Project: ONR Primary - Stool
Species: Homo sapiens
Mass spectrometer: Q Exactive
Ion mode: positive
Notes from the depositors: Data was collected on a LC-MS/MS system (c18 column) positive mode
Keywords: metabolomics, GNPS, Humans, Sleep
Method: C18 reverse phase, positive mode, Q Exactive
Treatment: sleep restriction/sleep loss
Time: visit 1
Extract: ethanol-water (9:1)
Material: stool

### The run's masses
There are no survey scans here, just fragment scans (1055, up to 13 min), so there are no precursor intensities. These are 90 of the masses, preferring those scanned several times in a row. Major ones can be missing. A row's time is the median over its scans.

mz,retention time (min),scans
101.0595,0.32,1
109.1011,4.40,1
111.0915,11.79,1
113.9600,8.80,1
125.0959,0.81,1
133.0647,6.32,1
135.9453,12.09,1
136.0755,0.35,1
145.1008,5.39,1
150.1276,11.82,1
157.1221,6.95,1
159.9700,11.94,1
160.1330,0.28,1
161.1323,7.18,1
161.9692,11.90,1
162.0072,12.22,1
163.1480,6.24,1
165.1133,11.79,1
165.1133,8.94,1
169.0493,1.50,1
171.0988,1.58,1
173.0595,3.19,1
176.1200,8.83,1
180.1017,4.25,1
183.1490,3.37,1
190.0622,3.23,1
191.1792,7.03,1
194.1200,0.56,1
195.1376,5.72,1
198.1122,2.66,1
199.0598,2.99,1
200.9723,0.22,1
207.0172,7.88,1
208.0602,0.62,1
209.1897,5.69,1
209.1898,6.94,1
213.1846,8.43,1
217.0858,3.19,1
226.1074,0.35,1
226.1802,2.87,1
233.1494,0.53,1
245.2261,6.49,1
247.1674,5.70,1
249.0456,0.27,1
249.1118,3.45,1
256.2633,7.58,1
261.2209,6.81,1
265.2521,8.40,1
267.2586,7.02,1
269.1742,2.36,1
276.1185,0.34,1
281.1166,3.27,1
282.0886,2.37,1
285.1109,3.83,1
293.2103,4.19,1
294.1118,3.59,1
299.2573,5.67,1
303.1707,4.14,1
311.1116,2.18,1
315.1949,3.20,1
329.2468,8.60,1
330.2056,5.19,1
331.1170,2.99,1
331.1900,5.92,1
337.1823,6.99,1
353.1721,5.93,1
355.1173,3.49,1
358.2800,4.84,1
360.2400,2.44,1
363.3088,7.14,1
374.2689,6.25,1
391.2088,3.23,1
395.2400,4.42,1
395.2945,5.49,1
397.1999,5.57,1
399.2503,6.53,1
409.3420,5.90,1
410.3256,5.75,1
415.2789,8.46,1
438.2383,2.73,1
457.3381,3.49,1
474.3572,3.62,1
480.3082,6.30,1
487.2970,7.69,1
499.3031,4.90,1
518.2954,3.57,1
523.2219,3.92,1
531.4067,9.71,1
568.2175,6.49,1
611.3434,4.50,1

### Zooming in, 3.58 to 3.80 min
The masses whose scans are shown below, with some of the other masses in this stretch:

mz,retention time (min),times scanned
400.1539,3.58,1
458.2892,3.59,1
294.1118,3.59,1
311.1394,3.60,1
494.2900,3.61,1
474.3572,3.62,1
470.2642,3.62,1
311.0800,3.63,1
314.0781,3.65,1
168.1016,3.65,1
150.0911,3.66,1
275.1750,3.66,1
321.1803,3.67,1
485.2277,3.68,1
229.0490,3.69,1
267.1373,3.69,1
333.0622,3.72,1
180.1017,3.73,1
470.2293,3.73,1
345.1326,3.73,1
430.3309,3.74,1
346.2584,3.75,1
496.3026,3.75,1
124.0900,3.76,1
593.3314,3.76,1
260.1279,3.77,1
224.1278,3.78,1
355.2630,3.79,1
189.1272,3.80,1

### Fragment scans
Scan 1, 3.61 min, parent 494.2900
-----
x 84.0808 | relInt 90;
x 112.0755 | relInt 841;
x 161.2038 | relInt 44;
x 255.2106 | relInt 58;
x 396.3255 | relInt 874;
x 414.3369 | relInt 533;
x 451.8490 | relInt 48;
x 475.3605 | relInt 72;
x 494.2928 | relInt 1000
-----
Small ions: 112.0755 C6H10NO+, 84.0808 C5H10N+. No formula scored well. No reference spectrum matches.

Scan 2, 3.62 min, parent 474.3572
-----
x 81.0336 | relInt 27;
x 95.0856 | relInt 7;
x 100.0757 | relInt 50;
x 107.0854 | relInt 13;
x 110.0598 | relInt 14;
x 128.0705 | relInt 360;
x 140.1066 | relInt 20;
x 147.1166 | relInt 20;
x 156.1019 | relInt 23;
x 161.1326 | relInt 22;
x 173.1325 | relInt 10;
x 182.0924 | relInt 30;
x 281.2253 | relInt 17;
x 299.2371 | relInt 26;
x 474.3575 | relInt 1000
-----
Ion formula C29H48NO4+; adduct and structure open. Confidence 0.93.
Fragment ions:
81.0336: C5H5O+
100.0757: C5H10NO+
128.0705: C6H10NO2+
140.1066: C8H14NO+
147.1166: C11H15+
156.1019: C8H14NO2+
161.1326: C12H17+
299.2371: C21H31O+
474.3575: C29H48NO4+ (precursor)

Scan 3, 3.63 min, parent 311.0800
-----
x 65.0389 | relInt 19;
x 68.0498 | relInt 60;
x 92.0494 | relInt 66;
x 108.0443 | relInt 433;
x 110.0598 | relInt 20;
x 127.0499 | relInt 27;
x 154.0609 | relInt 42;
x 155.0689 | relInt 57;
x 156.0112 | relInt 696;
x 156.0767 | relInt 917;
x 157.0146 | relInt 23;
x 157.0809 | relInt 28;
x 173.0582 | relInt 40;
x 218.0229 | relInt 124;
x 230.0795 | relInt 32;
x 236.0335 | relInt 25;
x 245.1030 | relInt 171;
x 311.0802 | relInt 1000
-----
Level 2: Sulfadimethoxine | C12H14N4O4S | [M+H]+ | c1(NS(=O)(=O)c2ccc(N)cc2)cc(OC)nc(OC)n1 Alternative with the same formula: Sulfadoxine (COc1ncnc(NS(=O)(=O)c2ccc(N)cc2)c1OC).
Fragment ions:
65.0389: C5H5+
92.0494: C6H6N+
108.0443: C6H6NO+
110.0598: C6H8NO+
127.0499: C5H7N2O2+
154.0609: C6H8N3O2+
156.0112: C6H6NO2S+
156.0767: C6H10N3O2+
218.0229: C6H8N3O4S+ loss of C6H7N
245.1030: C12H13N4O2+ loss of H2O2S
311.0802: C12H15N4O4S+ (precursor)

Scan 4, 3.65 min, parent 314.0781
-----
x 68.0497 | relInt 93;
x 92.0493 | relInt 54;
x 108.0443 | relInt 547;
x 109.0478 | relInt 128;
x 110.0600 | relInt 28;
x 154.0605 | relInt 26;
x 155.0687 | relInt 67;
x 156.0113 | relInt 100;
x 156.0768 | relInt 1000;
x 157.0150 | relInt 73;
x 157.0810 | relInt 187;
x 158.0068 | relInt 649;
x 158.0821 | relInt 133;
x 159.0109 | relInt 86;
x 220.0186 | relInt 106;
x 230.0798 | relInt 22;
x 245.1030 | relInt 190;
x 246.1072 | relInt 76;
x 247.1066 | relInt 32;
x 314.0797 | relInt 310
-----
Small ions: 156.0768 C6H10N3O2+, 108.0443 C6H6NO+, 92.0493 C6H6N+, 68.0497 C4H6N+. No formula scored well. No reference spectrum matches.

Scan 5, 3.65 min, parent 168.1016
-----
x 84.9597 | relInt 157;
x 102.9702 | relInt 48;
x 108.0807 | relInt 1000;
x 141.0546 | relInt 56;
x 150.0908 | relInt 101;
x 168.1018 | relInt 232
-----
Ion formula C9H14NO2+; adduct and structure open. Confidence 1.00.
Fragment ions:
108.0807: C7H10N+ loss of C2H4O2
150.0908: C9H12NO+ loss of H2O
168.1018: C9H14NO2+ (precursor)

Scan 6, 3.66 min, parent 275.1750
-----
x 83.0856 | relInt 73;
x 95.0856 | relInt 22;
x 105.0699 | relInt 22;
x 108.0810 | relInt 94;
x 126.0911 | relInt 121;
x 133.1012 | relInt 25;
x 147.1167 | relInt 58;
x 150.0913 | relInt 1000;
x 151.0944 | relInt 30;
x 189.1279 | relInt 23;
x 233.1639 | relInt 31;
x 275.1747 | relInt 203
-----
Ion C16H23N2O2+, likely [M+H]+ of C16H22N2O2; structure open. Confidence 0.72.
Fragment ions:
83.0856: C6H11+
108.0810: C7H10N+
126.0911: C7H12NO+
147.1167: C11H15+
150.0913: C9H12NO+
275.1747: C16H23N2O2+ (precursor)

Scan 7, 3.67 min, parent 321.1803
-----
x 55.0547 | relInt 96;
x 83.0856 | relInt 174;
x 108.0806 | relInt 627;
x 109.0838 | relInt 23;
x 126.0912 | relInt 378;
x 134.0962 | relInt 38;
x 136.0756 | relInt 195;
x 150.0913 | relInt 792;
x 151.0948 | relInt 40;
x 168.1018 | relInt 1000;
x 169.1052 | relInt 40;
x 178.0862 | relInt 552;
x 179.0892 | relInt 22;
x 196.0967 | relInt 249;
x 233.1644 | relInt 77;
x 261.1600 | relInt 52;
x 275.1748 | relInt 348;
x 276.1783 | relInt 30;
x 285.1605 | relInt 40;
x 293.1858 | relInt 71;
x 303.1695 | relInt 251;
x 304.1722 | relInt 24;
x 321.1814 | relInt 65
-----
Ion C17H25N2O4+, likely [M+H]+ of C17H24N2O4; structure open. Confidence 0.92.
Fragment ions:
55.0547: C4H7+
83.0856: C6H11+
108.0806: C7H10N+
126.0912: C7H12NO+
136.0756: C8H10NO+
150.0913: C9H12NO+
168.1018: C9H14NO2+
178.0862: C10H12NO2+
196.0967: C10H14NO3+
233.1644: C14H21N2O+ loss of C3H4O3
261.1600: C15H21N2O2+ loss of C2H4O2
275.1748: C16H23N2O2+ loss of CH2O2
285.1605: C17H21N2O2+ loss of 2 H2O
293.1858: C16H25N2O3+ loss of CO
303.1695: C17H23N2O3+ loss of H2O
321.1814: C17H25N2O4+ (precursor)

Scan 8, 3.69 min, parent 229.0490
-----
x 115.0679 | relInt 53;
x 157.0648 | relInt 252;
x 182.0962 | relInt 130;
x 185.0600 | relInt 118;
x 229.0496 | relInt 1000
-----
Tentatively Urolithin, O=c1oc2cc(O)ccc2c2ccc(O)cc12 or a related isomer (C13H8O4, [M+H]+). Confidence 0.52.
Candidates for C13H8O4 [M+H]+, with the chance of each:
Urolithin, O=c1oc2cc(O)ccc2c2ccc(O)cc12, p=0.41
benzo[f][1]benzofuran-2-yl hydrogen carbonate, O=C(O)Oc1cc2cc3ccccc3cc2o1, p=0.04
not listed, p=0.55
Fragment ions:
157.0648: C11H9O+ loss of C2O3
185.0600: C12H9O2+ loss of CO2
229.0496: C13H9O4+ (precursor)

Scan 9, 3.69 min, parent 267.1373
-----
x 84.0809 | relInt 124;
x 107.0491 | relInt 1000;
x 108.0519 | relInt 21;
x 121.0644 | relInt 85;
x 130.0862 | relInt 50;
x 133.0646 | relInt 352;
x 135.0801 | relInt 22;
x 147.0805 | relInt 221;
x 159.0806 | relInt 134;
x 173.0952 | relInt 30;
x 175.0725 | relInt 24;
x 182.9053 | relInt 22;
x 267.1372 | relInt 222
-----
Small ions: 121.0644 C8H9O+, 107.0491 C7H7O+, 84.0809 C5H10N+. No formula scored well. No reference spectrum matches.

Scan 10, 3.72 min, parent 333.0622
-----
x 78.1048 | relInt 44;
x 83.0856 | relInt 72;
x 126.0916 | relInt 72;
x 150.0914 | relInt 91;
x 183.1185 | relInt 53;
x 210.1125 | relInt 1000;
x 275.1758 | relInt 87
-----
Best ion formula, uncertain: C12H14N4NaO4S+.

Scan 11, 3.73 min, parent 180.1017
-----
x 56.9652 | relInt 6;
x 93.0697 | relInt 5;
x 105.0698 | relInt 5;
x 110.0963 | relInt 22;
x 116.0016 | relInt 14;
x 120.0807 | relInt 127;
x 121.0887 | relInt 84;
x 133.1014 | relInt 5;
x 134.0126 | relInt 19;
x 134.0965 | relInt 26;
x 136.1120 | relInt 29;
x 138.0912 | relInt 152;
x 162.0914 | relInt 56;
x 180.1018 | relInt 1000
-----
Ion formula C10H14NO2+; adduct and structure open. Confidence 0.99.
Fragment ions:
110.0963: C7H12N+ loss of C3H2O2
120.0807: C8H10N+ loss of C2H4O2
121.0887: C8H11N+•
134.0965: C9H12N+ loss of CH2O2
136.1120: C9H14N+ loss of CO2
138.0912: C8H12NO+ loss of C2H2O
162.0914: C10H12NO+ loss of H2O
180.1018: C10H14NO2+ (precursor)

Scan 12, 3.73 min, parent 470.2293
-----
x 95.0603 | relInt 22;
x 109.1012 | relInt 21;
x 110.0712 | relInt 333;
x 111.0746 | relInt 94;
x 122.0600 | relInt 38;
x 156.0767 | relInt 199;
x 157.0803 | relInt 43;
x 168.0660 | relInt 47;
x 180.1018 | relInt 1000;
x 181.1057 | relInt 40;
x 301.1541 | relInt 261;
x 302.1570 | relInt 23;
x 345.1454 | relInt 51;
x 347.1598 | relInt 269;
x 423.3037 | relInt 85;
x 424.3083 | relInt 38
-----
Small ions: 156.0767 C6H10N3O2+, 110.0712 C5H8N3+. No formula scored well. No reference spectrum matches.

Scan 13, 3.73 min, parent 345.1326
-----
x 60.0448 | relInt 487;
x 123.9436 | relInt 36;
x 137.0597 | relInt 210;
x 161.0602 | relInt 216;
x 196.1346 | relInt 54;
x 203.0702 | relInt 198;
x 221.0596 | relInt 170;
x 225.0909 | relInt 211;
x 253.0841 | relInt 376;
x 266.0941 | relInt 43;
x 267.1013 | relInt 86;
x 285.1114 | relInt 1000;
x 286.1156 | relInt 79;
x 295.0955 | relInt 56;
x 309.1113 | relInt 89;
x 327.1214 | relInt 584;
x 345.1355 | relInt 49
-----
Ion C19H21O6+, likely [M+H]+ of C19H20O6; structure open. Confidence 0.75.
Fragment ions:
137.0597: C8H9O2+
161.0602: C10H9O2+
203.0702: C12H11O3+
225.0909: C15H13O2+
267.1013: C17H15O3+ loss of C2H6O3
285.1114: C17H17O4+ loss of C2H4O2
295.0955: C18H15O4+
309.1113: C19H17O4+ loss of 2 H2O
345.1355: C19H21O6+ (precursor)

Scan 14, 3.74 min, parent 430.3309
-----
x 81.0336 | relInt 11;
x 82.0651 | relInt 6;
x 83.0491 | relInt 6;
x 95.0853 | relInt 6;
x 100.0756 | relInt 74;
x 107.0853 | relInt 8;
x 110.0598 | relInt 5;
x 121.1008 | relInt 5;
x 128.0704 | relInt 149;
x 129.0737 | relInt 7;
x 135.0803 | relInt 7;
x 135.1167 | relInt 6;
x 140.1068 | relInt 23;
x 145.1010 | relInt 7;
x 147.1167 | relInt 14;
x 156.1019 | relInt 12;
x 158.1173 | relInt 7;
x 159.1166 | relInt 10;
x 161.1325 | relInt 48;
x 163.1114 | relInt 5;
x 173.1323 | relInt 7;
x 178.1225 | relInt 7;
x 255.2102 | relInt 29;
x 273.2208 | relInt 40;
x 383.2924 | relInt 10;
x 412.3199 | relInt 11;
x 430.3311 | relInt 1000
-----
Ion formula C27H44NO3+; adduct and structure open. Confidence 1.00.
Fragment ions:
81.0336: C5H5O+
82.0651: C5H8N+
95.0853: C7H11+
100.0756: C5H10NO+
107.0853: C8H11+
128.0704: C6H10NO2+
135.0803: C9H11O+
140.1068: C8H14NO+
145.1010: C11H13+
147.1167: C11H15+
156.1019: C8H14NO2+
158.1173: C8H16NO2+
159.1166: C12H15+
161.1325: C12H17+
173.1323: C13H17+
178.1225: C11H16NO+
255.2102: C19H27+
273.2208: C19H29O+
412.3199: C27H42NO2+ loss of H2O
430.3311: C27H44NO3+ (precursor)

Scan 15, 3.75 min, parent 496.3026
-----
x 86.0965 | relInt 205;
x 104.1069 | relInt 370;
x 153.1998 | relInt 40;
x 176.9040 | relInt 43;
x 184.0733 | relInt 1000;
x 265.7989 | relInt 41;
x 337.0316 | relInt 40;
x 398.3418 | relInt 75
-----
Lipid PC 15:0 (C23H46NO8P, [M+H]+); chains and positions are not fixed. Confidence 0.92.
Fragment ions:
86.0965: C5H12N+
104.1069: C5H14NO+
184.0733: C5H15NO4P+

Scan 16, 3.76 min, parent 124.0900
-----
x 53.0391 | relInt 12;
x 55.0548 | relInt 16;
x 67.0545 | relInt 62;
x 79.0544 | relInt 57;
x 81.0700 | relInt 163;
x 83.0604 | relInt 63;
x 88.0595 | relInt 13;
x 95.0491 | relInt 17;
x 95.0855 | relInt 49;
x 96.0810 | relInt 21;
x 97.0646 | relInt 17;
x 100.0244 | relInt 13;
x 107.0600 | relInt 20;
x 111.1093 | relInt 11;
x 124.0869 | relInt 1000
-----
Small ions: 97.0646 C6H9O+, 95.0855 C7H11+, 95.0491 C6H7O+, 81.0700 C6H9+, 79.0544 C6H7+, 67.0545 C5H7+, 55.0548 C4H7+. No formula scored well. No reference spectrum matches.

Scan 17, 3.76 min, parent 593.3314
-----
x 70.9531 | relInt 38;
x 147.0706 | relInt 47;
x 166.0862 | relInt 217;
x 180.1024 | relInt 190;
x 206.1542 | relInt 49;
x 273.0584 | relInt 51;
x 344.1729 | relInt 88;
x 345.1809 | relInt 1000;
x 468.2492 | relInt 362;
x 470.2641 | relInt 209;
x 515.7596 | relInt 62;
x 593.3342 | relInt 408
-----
[M+H]+ of C33H44N4O6; best candidate, uncertain: Urobilinogen, CCC1=C(C)C(Cc2[nH]c(Cc3[nH]c(CC4NC(=O)C(C)=C4CC)c(C)c3CCC(=O)O)c(CCC(=O)O)c2C)NC1=O. Confidence 0.51.
Candidates for C33H44N4O6 [M+H]+, with the chance of each:
Urobilinogen, CCC1=C(C)C(Cc2[nH]c(Cc3[nH]c(CC4NC(=O)C(C)=C4CC)c(C)c3CCC(=O)O)c(CCC(=O)O)c2C)NC1=O, p=0.51
not listed, p=0.49
Fragment ions:
166.0862: C9H12NO2+
180.1024: C10H14NO2+
206.1542: C13H20NO+
345.1809: C19H25N2O4+
468.2492: C26H34N3O5+
470.2641: C26H36N3O5+
593.3342: C33H45N4O6+ (precursor)

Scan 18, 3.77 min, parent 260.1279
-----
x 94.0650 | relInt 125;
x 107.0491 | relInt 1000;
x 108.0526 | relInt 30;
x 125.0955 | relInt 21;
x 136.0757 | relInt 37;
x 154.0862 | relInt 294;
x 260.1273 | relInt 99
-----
Ion C15H18NO3+, likely [M+H]+ of C15H17NO3; structure open. Confidence 0.92.
Candidates for C15H17NO3 [M+H]+, with the chance of each:
Cc1ccc(CCC(=O)O)n1Cc1ccc(O)cc1 (in silico), p=0.07
Oc1ccc(CCNCc2ccccc2O)cc1O, p=0.06
not listed, p=0.87
Fragment ions:
94.0650: C6H8N+
107.0491: C7H7O+
154.0862: C8H12NO2+
260.1273: C15H18NO3+ (precursor)

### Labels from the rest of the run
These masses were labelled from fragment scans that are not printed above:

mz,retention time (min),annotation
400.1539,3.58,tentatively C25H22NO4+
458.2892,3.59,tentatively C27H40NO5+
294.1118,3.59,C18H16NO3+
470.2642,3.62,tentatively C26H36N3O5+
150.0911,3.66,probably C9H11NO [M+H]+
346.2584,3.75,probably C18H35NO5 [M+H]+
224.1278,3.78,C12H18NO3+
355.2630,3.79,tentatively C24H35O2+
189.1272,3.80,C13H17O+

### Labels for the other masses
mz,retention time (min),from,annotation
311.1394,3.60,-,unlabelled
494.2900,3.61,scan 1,unlabelled
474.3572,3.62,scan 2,C29H48NO4+
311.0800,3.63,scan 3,"putatively Sulfadimethoxine or an isomer, C12H14N4O4S [M+H]+, often an added standard"
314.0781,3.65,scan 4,unlabelled
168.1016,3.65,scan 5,C9H14NO2+
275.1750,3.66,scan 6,probably C16H22N2O2 [M+H]+
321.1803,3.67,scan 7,probably C17H24N2O4 [M+H]+
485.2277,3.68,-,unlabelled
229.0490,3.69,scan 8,"tentatively Urolithin or an isomer, C13H8O4 [M+H]+"
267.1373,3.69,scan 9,unlabelled
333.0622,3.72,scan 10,tentatively C12H14N4NaO4S+
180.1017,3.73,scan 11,C10H14NO2+
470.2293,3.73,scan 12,unlabelled
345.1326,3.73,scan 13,probably C19H20O6 [M+H]+
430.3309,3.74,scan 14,C27H44NO3+
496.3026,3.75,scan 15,"PC 15:0, C23H46NO8P [M+H]+"
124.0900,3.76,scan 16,unlabelled
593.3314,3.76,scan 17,"tentatively Urobilinogen, C33H44N4O6 [M+H]+"
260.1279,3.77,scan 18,probably C15H17NO3 [M+H]+